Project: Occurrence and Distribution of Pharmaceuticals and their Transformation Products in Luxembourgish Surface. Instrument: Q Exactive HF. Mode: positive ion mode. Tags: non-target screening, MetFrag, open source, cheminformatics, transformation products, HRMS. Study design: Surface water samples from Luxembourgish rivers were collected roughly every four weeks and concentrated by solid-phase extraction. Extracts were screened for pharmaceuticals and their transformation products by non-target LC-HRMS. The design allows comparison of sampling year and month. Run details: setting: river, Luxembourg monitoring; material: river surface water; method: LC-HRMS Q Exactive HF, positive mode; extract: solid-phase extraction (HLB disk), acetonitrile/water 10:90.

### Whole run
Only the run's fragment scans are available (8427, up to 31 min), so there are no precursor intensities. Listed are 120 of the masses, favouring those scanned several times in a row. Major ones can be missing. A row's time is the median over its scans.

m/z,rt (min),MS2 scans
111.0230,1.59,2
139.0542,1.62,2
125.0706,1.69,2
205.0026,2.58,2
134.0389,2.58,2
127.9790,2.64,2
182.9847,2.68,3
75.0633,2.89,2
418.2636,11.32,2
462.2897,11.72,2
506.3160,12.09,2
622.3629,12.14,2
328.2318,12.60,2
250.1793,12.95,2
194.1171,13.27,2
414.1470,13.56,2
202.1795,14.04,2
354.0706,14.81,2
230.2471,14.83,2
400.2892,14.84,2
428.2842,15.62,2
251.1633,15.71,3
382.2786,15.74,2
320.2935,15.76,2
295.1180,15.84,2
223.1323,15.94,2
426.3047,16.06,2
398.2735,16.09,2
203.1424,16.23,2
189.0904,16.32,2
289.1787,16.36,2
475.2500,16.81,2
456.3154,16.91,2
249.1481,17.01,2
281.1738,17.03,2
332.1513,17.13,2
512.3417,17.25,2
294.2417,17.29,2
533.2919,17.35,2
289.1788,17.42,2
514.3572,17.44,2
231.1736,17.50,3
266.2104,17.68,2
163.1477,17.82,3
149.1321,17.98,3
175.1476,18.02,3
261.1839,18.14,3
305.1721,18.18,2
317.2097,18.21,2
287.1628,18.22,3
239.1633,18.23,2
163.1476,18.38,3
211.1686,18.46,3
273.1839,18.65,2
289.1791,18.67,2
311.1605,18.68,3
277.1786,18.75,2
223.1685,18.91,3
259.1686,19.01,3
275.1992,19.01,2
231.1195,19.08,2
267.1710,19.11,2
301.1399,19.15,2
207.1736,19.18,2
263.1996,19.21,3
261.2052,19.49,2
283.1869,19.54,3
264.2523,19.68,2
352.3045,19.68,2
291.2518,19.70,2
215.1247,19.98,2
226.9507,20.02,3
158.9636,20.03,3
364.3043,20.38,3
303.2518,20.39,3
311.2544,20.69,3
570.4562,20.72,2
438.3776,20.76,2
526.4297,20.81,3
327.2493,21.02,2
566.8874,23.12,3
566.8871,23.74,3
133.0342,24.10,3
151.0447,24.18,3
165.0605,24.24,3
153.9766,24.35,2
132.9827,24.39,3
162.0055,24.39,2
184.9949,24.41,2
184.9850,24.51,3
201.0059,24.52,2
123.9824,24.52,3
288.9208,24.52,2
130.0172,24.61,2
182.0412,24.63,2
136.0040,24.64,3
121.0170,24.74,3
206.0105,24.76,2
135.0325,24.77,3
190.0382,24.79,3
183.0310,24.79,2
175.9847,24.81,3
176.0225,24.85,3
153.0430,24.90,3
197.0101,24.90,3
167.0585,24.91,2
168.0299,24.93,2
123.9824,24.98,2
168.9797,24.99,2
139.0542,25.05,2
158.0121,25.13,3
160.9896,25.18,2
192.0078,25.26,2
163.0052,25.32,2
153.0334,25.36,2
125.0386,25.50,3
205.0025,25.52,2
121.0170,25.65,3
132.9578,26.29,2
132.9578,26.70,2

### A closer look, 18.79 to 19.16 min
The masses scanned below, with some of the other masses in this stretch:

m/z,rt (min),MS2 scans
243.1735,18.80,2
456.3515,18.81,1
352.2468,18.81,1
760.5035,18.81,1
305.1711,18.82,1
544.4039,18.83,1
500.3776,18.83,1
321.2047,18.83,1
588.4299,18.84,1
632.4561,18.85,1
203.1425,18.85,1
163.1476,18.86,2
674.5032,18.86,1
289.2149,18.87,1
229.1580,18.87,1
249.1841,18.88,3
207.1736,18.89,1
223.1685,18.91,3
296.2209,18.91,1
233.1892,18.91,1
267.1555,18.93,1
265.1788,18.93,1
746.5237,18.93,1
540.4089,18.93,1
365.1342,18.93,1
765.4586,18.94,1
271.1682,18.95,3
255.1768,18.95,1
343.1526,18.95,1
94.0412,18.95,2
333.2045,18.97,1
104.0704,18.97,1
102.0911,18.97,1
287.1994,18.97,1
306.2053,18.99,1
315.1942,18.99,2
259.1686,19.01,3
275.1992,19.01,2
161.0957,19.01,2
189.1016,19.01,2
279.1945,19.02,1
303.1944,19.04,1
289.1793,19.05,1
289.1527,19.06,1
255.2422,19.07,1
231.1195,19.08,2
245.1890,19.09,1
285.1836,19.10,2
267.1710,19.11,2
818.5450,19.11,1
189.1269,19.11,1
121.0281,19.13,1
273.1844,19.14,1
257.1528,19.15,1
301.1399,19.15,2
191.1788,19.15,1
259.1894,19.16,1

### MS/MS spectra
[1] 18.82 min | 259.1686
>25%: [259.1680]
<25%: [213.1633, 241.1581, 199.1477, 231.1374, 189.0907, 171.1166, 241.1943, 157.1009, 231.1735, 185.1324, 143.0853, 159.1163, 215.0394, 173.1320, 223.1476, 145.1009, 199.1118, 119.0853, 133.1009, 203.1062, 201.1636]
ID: Ion formula C17H23O2+; adduct and structure open.
Assigned peaks: 119.0853: C9H11+; 133.1009: C10H13+; 143.0853: C11H11+; 145.1009: C11H13+; 157.1009: C12H13+; 159.1163: C12H15+; 171.1166: C13H15+ (C4H8O2 lost); 173.1320: C13H17+ (C4H6O2 lost); 185.1324: C14H17+ (C3H6O2 lost); 189.0907: C12H13O2+ (C5H10 lost); 199.1118: C14H15O+ (C3H8O lost); 199.1477: C15H19+ (C2H4O2 lost); 201.1636: C15H21+ (C2H2O2 lost); 203.1062: C13H15O2+ (C4H8 lost); 213.1633: C16H21+ (CH2O2 lost); 223.1476: C17H19+ (2 H2O lost); 231.1374: C15H19O2+ (C2H4 lost); 231.1735: C16H23O+ (CO lost); 241.1581: C17H21O+ (H2O lost); 259.1680: C17H23O2+ precursor

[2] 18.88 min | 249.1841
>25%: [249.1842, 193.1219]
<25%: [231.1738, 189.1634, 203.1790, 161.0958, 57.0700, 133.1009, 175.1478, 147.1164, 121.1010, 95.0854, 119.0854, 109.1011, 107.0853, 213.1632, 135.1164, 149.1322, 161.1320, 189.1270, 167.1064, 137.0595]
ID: Ion formula C16H25O2+; adduct and structure open.
Assigned peaks: 57.0700: C4H9+; 95.0854: C7H11+; 107.0853: C8H11+; 109.1011: C8H13+; 119.0854: C9H11+; 121.1010: C9H13+; 133.1009: C10H13+; 135.1164: C10H15+; 137.0595: C8H9O2+; 147.1164: C11H15+; 149.1322: C11H17+; 161.0958: C11H13O+ (C5H12O lost); 161.1320: C12H17+ (C4H8O2 lost); 167.1064: C10H15O2+ (C6H10 lost); 175.1478: C13H19+ (C3H6O2 lost); 189.1270: C13H17O+ (C3H8O lost); 189.1634: C14H21+ (C2H4O2 lost); 193.1219: C12H17O2+ (C4H8 lost); 203.1790: C15H23+ (CH2O2 lost); 213.1632: C16H21+ (2 H2O lost); 231.1738: C16H23O+ (H2O lost); 249.1842: C16H25O2+ precursor

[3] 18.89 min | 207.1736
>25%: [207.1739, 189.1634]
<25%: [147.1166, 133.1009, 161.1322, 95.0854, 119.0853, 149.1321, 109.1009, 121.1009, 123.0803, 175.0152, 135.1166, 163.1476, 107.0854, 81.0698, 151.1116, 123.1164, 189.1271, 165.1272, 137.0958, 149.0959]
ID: Ion formula C14H23O+; adduct and structure open.
Assigned peaks: 81.0698: C6H9+; 95.0854: C7H11+; 107.0854: C8H11+; 109.1009: C8H13+ (C6H10O lost); 119.0853: C9H11+ (C5H12O lost); 121.1009: C9H13+ (C5H10O lost); 123.0803: C8H11O+ (C6H12 lost); 123.1164: C9H15+ (C5H8O lost); 133.1009: C10H13+ (C4H10O lost); 135.1166: C10H15+ (C4H8O lost); 137.0958: C9H13O+ (C5H10 lost); 147.1166: C11H15+ (C3H8O lost); 149.0959: C10H13O+ (C4H10 lost); 149.1321: C11H17+ (C3H6O lost); 151.1116: C10H15O+ (C4H8 lost); 161.1322: C12H17+ (C2H6O lost); 163.1476: C12H19+ (C2H4O lost); 165.1272: C11H17O+ (C3H6 lost); 189.1634: C14H21+ (H2O lost); 207.1739: C14H23O+ precursor

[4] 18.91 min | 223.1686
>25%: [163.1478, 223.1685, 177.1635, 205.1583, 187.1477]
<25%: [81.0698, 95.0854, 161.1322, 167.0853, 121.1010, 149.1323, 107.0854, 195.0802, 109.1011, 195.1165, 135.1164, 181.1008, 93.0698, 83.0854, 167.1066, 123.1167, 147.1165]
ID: Ion formula C14H23O2+; adduct and structure open.
Assigned peaks: 81.0698: C6H9+; 83.0854: C6H11+; 93.0698: C7H9+; 95.0854: C7H11+; 107.0854: C8H11+; 109.1011: C8H13+; 121.1010: C9H13+; 123.1167: C9H15+; 135.1164: C10H15+ (C4H8O2 lost); 147.1165: C11H15+ (C3H8O2 lost); 149.1323: C11H17+ (C3H6O2 lost); 161.1322: C12H17+ (C2H6O2 lost); 163.1478: C12H19+ (C2H4O2 lost); 167.1066: C10H15O2+ (C4H8 lost); 177.1635: C13H21+ (CH2O2 lost); 187.1477: C14H19+ (2 H2O lost); 205.1583: C14H21O+ (H2O lost); 223.1685: C14H23O2+ precursor

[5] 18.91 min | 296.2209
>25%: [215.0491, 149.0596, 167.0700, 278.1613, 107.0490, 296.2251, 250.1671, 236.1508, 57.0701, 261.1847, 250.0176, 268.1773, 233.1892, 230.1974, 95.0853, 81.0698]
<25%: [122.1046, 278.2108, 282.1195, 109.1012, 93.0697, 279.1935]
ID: Ion formula probably C17H30NO3+.

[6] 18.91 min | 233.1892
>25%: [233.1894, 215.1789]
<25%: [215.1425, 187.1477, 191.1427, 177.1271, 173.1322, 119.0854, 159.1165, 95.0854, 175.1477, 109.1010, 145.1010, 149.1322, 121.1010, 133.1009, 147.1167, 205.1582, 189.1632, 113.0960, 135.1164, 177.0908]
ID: Ion formula C16H25O+; adduct and structure open.
Assigned peaks: 95.0854: C7H11+; 109.1010: C8H13+; 113.0960: C7H13O+; 119.0854: C9H11+; 121.1010: C9H13+; 133.1009: C10H13+; 135.1164: C10H15+ (C6H10O lost); 145.1010: C11H13+ (C5H12O lost); 147.1167: C11H15+ (C5H10O lost); 149.1322: C11H17+ (C5H8O lost); 159.1165: C12H15+ (C4H10O lost); 173.1322: C13H17+ (C3H8O lost); 175.1477: C13H19+ (C3H6O lost); 177.1271: C12H17O+ (C4H8 lost); 187.1477: C14H19+ (C2H6O lost); 189.1632: C14H21+ (C2H4O lost); 191.1427: C13H19O+ (C3H6 lost); 205.1582: C14H21O+ (C2H4 lost); 215.1789: C16H23+ (H2O lost); 233.1894: C16H25O+ precursor

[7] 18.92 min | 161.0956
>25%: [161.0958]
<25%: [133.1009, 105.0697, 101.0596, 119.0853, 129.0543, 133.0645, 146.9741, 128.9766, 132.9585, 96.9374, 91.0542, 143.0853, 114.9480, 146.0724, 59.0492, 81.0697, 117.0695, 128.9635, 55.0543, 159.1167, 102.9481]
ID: Ion formula C11H13O+; adduct and structure open.
Assigned peaks: 55.0543: C4H7+; 59.0492: C3H7O+; 81.0697: C6H9+ (C5H4O lost); 91.0542: C7H7+ (C4H6O lost); 105.0697: C8H9+ (C3H4O lost); 117.0695: C9H9+ (C2H4O lost); 119.0853: C9H11+ (C2H2O lost); 133.0645: C9H9O+ (C2H4 lost); 133.1009: C10H13+ (CO lost); 143.0853: C11H11+ (H2O lost); 161.0958: C11H13O+ precursor

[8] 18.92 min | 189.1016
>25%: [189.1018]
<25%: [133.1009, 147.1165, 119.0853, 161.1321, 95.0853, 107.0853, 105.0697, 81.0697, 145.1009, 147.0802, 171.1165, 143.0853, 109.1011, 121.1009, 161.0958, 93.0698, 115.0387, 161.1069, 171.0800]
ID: Ion formula probably C11H13N2O+.
Possible structures for C11H12N2O [M+H]+ (probability): 0.21 Antipyrine, Cc1cc(=O)n(-c2ccccc2)n1C; 0.79 not listed
Assigned peaks: 81.0697: C6H9+; 93.0698: C7H9+ (C4H4N2O lost); 95.0853: C7H11+ (C4H2N2O lost); 105.0697: C8H9+ (C3H4N2O lost); 107.0853: C8H11+ (C3H2N2O lost); 119.0853: C9H11+ (C2H2N2O lost); 121.1009: C9H13+ (C2N2O lost); 133.1009: C10H13+ (CN2O lost); 147.0802: C10H11O+ (CH2N2 lost); 161.1069: C10H13N2+ (CO lost); 189.1018: C11H13N2O+ precursor

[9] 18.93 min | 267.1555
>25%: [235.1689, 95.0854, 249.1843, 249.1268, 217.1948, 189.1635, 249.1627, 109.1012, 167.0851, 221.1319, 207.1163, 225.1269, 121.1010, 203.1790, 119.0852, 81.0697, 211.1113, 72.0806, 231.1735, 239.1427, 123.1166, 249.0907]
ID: Ion formula probably C13H24NaO4+. This ion alone may not settle the call.

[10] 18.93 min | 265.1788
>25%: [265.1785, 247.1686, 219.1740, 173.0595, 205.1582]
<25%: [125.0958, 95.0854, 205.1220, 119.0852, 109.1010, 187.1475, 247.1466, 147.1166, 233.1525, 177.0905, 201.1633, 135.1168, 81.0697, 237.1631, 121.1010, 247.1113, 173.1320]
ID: Ion formula C16H25O3+; adduct and structure open.
Assigned peaks: 81.0697: C6H9+; 95.0854: C7H11+; 109.1010: C8H13+; 119.0852: C9H11+; 121.1010: C9H13+; 125.0958: C8H13O+; 135.1168: C10H15+; 147.1166: C11H15+; 173.1320: C13H17+ (C3H8O3 lost); 177.0905: C11H13O2+ (C5H12O lost); 187.1475: C14H19+ (C2H6O3 lost); 201.1633: C15H21+ (CH2O2 + H2O lost); 205.1220: C13H17O2+ (C3H8O lost); 205.1582: C14H21O+ (C2H4O2 lost); 219.1740: C15H23O+ (CH2O2 lost); 233.1525: C15H21O2+ (CH4O lost); 247.1686: C16H23O2+ (H2O lost); 265.1785: C16H25O3+ precursor

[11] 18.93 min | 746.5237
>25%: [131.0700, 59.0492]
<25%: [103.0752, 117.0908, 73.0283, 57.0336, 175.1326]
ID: C36H76NO14+; most likely C36H72O14 as [M+NH4]+. No structure assigned.
Possible structures for C36H72O14 [M+NH4]+ (probability): 0.16 CC(O)COC(C)COC(C)COC(C)COC(C)COC(C)COC(C)COC(C)COC(C)COC(C)COC(C)COCCC(=O)O; 0.84 not listed
Assigned peaks: 59.0492: C3H7O+; 73.0283: C3H5O2+; 103.0752: C5H11O2+; 117.0908: C6H13O2+; 131.0700: C6H11O3+

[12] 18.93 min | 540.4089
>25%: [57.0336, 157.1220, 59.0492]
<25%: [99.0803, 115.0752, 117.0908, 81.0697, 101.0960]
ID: C27H58NO9+; most likely C27H54O9 as [M+NH4]+. No structure assigned. Likely class: Organooxygen compounds.
Possible structures for C27H54O9 [M+NH4]+ (probability): 0.19 C=CCOCC(C)OCC(C)OCC(C)OCC(C)OCC(C)OCC(C)OCC(C)OCC(C)O (in silico); 0.03 C=CCOC(C)COC(C)COC(C)COC(C)COC(C)COC(C)COC(C)COC(C)CO (in silico); 0.78 not listed
Assigned peaks: 57.0336: C3H5O+; 59.0492: C3H7O+; 81.0697: C6H9+; 99.0803: C6H11O+; 115.0752: C6H11O2+; 117.0908: C6H13O2+; 157.1220: C9H17O2+

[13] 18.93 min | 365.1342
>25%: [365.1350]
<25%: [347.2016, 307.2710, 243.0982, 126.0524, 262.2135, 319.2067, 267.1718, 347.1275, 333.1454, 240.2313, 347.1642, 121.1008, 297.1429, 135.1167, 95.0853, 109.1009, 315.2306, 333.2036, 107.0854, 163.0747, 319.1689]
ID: Ion formula probably C20H22NaO5+. This ion alone may not settle the call.

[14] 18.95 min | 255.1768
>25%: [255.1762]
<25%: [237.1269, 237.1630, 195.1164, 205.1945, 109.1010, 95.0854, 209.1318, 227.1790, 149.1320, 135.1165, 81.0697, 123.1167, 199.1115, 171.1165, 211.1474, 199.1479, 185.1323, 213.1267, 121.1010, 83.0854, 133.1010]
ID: Fragments with one fitting formula: 149.1320 C11H17+, 135.1165 C10H15+, 123.1167 C9H15+, 121.1010 C9H13+, 109.1010 C8H13+, 95.0854 C7H11+, 83.0854 C6H11+, 81.0697 C6H9+.

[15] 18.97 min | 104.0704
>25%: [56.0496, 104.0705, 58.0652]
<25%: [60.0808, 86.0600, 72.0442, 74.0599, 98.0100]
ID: Ion formula C4H10NO2+; adduct and structure open.
Assigned peaks: 56.0496: C3H6N+ (CH4O2 lost); 58.0652: C3H8N+ (CH2O2 lost); 60.0808: C3H10N+ (CO2 lost); 72.0442: C3H6NO+ (CH4O lost); 74.0599: C3H8NO+ (CH2O lost); 86.0600: C4H8NO+ (H2O lost); 104.0705: C4H10NO2+ precursor

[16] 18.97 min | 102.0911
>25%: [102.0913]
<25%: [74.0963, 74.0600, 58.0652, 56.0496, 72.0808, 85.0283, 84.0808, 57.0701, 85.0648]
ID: Ion formula C5H12NO+; adduct and structure open.
Assigned peaks: 56.0496: C3H6N+ (C2H6O lost); 57.0701: C4H9+ (CH3NO lost); 58.0652: C3H8N+ (C2H4O lost); 72.0808: C4H10N+ (CH2O lost); 74.0600: C3H8NO+ (C2H4 lost); 74.0963: C4H12N+ (CO lost); 84.0808: C5H10N+ (H2O lost); 85.0648: C5H9O+ (NH3 lost); 102.0913: C5H12NO+ precursor

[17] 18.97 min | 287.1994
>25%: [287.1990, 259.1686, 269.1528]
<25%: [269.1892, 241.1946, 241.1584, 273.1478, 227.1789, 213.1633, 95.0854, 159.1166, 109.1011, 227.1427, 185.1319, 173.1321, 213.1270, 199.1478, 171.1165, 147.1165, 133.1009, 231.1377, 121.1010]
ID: Ion formula C19H27O2+; adduct and structure open.
Assigned peaks: 95.0854: C7H11+; 109.1011: C8H13+; 121.1010: C9H13+; 133.1009: C10H13+; 147.1165: C11H15+; 159.1166: C12H15+; 171.1165: C13H15+; 173.1321: C13H17+; 185.1319: C14H17+; 199.1478: C15H19+ (C4H8O2 lost); 213.1270: C15H17O+ (C4H10O lost); 213.1633: C16H21+ (C3H6O2 lost); 227.1427: C16H19O+ (C3H8O lost); 227.1789: C17H23+ (C2H4O2 lost); 231.1377: C15H19O2+ (C4H8 lost); 241.1584: C17H21O+ (C2H6O lost); 241.1946: C18H25+ (CH2O2 lost); 259.1686: C17H23O2+ (C2H4 lost); 269.1892: C19H25O+ (H2O lost); 287.1990: C19H27O2+ precursor

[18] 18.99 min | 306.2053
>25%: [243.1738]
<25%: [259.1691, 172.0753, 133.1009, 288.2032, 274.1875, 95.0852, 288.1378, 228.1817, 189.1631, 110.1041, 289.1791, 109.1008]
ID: C18H28NO3+; most likely C18H24O3 as [M+NH4]+. No structure assigned.
Assigned peaks: 133.1009: C10H13+; 243.1738: C17H23O+ (CH5NO2 lost); 259.1691: C17H23O2+ (CH5NO lost)

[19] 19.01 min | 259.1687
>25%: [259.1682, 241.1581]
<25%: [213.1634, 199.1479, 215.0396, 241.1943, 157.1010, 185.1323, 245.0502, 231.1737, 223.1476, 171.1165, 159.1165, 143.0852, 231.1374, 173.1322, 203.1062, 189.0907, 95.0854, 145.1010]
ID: Ion formula C17H23O2+; adduct and structure open.
Assigned peaks: 157.1010: C12H13+; 159.1165: C12H15+; 171.1165: C13H15+ (C4H8O2 lost); 185.1323: C14H17+ (C3H6O2 lost); 199.1479: C15H19+ (C2H4O2 lost); 213.1634: C16H21+ (CH2O2 lost); 223.1476: C17H19+ (2 H2O lost); 231.1737: C16H23O+ (CO lost); 241.1581: C17H21O+ (H2O lost); 259.1682: C17H23O2+ precursor

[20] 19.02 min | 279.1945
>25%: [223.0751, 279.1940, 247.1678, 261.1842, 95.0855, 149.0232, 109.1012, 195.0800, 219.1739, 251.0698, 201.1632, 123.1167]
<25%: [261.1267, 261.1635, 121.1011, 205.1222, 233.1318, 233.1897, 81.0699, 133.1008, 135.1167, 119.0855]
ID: Ion formula C17H27O3+; adduct and structure open.
Assigned peaks: 81.0699: C6H9+; 95.0855: C7H11+; 109.1012: C8H13+; 119.0855: C9H11+; 121.1011: C9H13+; 123.1167: C9H15+; 133.1008: C10H13+; 135.1167: C10H15+; 201.1632: C15H21+ (C2H6O3 lost); 205.1222: C13H17O2+ (C4H10O lost); 219.1739: C15H23O+ (C2H4O2 lost); 233.1897: C16H25O+ (CH2O2 lost); 247.1678: C16H23O2+ (CH4O lost); 261.1842: C17H25O2+ (H2O lost); 279.1940: C17H27O3+ precursor

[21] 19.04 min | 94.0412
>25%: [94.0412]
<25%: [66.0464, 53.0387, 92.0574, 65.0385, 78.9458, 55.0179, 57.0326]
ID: Mass differences fit CO to 66.0464. Fragments with one fitting formula: 65.0385 C5H5+, 55.0179 C3H3O+, 53.0387 C4H5+.

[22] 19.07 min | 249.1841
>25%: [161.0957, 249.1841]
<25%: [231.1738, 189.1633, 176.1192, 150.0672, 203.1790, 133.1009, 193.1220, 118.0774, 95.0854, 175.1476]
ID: Ion formula probably C16H25O2+.
Assigned peaks: 133.1009: C10H13+; 161.0957: C11H13O+ (C5H12O lost); 189.1633: C14H21+ (C2H4O2 lost); 203.1790: C15H23+ (CH2O2 lost); 231.1738: C16H23O+ (H2O lost); 249.1841: C16H25O2+ precursor

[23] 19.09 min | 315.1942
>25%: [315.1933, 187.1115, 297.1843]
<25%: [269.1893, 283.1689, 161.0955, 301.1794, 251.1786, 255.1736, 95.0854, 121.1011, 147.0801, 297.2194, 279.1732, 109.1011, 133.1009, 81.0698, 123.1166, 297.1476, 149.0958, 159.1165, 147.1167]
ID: Ion formula C20H27O3+; adduct and structure open.
Assigned peaks: 81.0698: C6H9+; 95.0854: C7H11+; 109.1011: C8H13+; 121.1011: C9H13+; 123.1166: C9H15+; 133.1009: C10H13+; 147.0801: C10H11O+; 147.1167: C11H15+; 149.0958: C10H13O+; 159.1165: C12H15+; 161.0955: C11H13O+; 187.1115: C13H15O+; 251.1786: C19H23+ (CH2O2 + H2O lost); 255.1736: C18H23O+ (C2H4O2 lost); 269.1893: C19H25O+ (CH2O2 lost); 279.1732: C20H23O+ (2 H2O lost); 283.1689: C19H23O2+ (CH4O lost); 297.1843: C20H25O2+ (H2O lost); 301.1794: C19H25O3+ (CH2 lost); 315.1933: C20H27O3+ precursor

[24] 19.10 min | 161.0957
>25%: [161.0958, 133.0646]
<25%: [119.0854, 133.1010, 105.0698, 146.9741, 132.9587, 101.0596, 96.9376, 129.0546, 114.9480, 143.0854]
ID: Ion formula C11H13O+; adduct and structure open.
Assigned peaks: 105.0698: C8H9+ (C3H4O lost); 119.0854: C9H11+ (C2H2O lost); 133.0646: C9H9O+ (C2H4 lost); 133.1010: C10H13+ (CO lost); 143.0854: C11H11+ (H2O lost); 161.0958: C11H13O+ precursor

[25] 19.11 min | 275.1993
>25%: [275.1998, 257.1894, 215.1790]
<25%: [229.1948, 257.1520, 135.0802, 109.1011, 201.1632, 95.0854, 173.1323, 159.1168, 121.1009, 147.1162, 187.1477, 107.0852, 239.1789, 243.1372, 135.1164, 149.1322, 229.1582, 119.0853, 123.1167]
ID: Ion formula C18H27O2+; adduct and structure open.
Assigned peaks: 95.0854: C7H11+; 107.0852: C8H11+; 109.1011: C8H13+; 119.0853: C9H11+; 121.1009: C9H13+; 123.1167: C9H15+; 135.0802: C9H11O+; 135.1164: C10H15+; 147.1162: C11H15+; 149.1322: C11H17+; 159.1168: C12H15+; 173.1323: C13H17+; 187.1477: C14H19+ (C4H8O2 lost); 201.1632: C15H21+ (C3H6O2 lost); 215.1790: C16H23+ (C2H4O2 lost); 229.1582: C16H21O+ (C2H6O lost); 229.1948: C17H25+ (CH2O2 lost); 239.1789: C18H23+ (2 H2O lost); 257.1894: C18H25O+ (H2O lost); 275.1998: C18H27O2+ precursor

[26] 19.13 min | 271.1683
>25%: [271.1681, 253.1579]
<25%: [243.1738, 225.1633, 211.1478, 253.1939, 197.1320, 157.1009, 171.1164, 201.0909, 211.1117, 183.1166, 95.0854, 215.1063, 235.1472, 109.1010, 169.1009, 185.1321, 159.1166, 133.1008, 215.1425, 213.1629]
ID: Ion formula C18H23O2+; adduct and structure open.
Assigned peaks: 95.0854: C7H11+; 109.1010: C8H13+; 133.1008: C10H13+; 157.1009: C12H13+; 159.1166: C12H15+; 169.1009: C13H13+; 171.1164: C13H15+; 183.1166: C14H15+ (C4H8O2 lost); 185.1321: C14H17+ (C4H6O2 lost); 197.1320: C15H17+ (C3H6O2 lost); 201.0909: C13H13O2+ (C5H10 lost); 211.1117: C15H15O+ (C3H8O lost); 211.1478: C16H19+ (C2H4O2 lost); 213.1629: C16H21+ (C2H2O2 lost); 215.1063: C14H15O2+ (C4H8 lost); 215.1425: C15H19O+ (C3H4O lost); 225.1633: C17H21+ (CH2O2 lost); 235.1472: C18H19+ (2 H2O lost); 243.1738: C17H23O+ (CO lost); 253.1579: C18H21O+ (H2O lost); 271.1681: C18H23O2+ precursor

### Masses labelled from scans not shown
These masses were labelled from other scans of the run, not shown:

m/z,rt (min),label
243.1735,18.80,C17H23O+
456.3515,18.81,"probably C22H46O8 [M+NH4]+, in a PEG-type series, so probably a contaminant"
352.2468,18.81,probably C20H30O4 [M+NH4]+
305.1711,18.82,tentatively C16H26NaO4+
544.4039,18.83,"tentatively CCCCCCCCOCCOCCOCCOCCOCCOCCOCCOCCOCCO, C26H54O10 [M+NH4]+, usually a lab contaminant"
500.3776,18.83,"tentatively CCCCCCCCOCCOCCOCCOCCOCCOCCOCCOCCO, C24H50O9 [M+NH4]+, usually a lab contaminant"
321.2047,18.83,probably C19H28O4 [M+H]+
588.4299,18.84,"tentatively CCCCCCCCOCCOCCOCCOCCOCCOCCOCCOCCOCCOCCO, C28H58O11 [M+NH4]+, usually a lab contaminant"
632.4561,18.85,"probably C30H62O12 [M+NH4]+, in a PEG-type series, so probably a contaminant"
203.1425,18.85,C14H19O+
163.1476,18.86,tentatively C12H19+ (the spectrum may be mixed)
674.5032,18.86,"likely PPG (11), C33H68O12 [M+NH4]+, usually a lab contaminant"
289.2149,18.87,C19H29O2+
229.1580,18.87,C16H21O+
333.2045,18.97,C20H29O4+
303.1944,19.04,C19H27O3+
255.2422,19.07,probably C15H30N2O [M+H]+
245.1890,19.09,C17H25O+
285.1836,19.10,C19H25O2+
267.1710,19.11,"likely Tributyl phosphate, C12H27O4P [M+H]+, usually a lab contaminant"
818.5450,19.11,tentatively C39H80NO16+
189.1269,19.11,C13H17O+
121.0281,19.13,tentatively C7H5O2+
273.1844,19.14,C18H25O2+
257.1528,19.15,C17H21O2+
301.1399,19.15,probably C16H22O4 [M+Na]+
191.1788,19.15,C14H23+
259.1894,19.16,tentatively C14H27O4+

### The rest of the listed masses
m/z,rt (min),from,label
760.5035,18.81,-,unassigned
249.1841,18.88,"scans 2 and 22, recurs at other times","C16H25O2+ (perhaps background, or a peak's tail)"
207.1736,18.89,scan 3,C14H23O+
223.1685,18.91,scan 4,C14H23O2+
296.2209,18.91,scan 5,tentatively C17H30NO3+
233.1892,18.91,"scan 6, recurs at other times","C16H25O+ (perhaps background, or a peak's tail)"
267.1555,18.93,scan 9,tentatively C13H24NaO4+
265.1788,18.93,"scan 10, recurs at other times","C16H25O3+ (perhaps background, or a peak's tail)"
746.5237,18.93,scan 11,probably C36H72O14 [M+NH4]+
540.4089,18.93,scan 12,probably C27H54O9 [M+NH4]+
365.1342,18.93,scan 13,tentatively C20H22NaO5+
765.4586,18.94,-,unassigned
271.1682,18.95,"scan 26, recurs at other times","C18H23O2+ (perhaps background, or a peak's tail)"
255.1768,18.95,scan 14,unassigned
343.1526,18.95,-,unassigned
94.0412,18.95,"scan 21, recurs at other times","unassigned (perhaps background, or a peak's tail)"
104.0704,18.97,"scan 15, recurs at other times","C4H10NO2+ (perhaps background, or a peak's tail)"
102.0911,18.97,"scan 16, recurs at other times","C5H12NO+ (perhaps background, or a peak's tail)"
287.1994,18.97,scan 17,C19H27O2+
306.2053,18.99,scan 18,probably C18H24O3 [M+NH4]+
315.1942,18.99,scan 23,C20H27O3+
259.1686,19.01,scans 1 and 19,C17H23O2+
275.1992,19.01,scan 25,C18H27O2+
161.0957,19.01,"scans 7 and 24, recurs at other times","C11H13O+ (perhaps background, or a peak's tail)"
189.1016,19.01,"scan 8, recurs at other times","tentatively C11H13N2O+ (perhaps background, or a peak's tail)"
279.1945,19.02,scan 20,C17H27O3+
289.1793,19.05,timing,probably [M+H]+ of the molecule that gives 306.2053 (C18H24O3)
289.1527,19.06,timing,"probably [M+Na]+ of the molecule that gives 267.1710 (likely Tributyl phosphate), usually a lab contaminant"
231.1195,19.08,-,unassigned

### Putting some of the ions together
- At 18.99 min, 2 masses probably come from one molecule, C18H24O3: 306.2053 [M+NH4]+ and 289.1793 [M+H]+.
- At 19.11 min, 2 masses probably come from one molecule, likely Tributyl phosphate (C12H27O4P), usually a lab contaminant: 267.1710 [M+H]+ and 289.1527 [M+Na]+.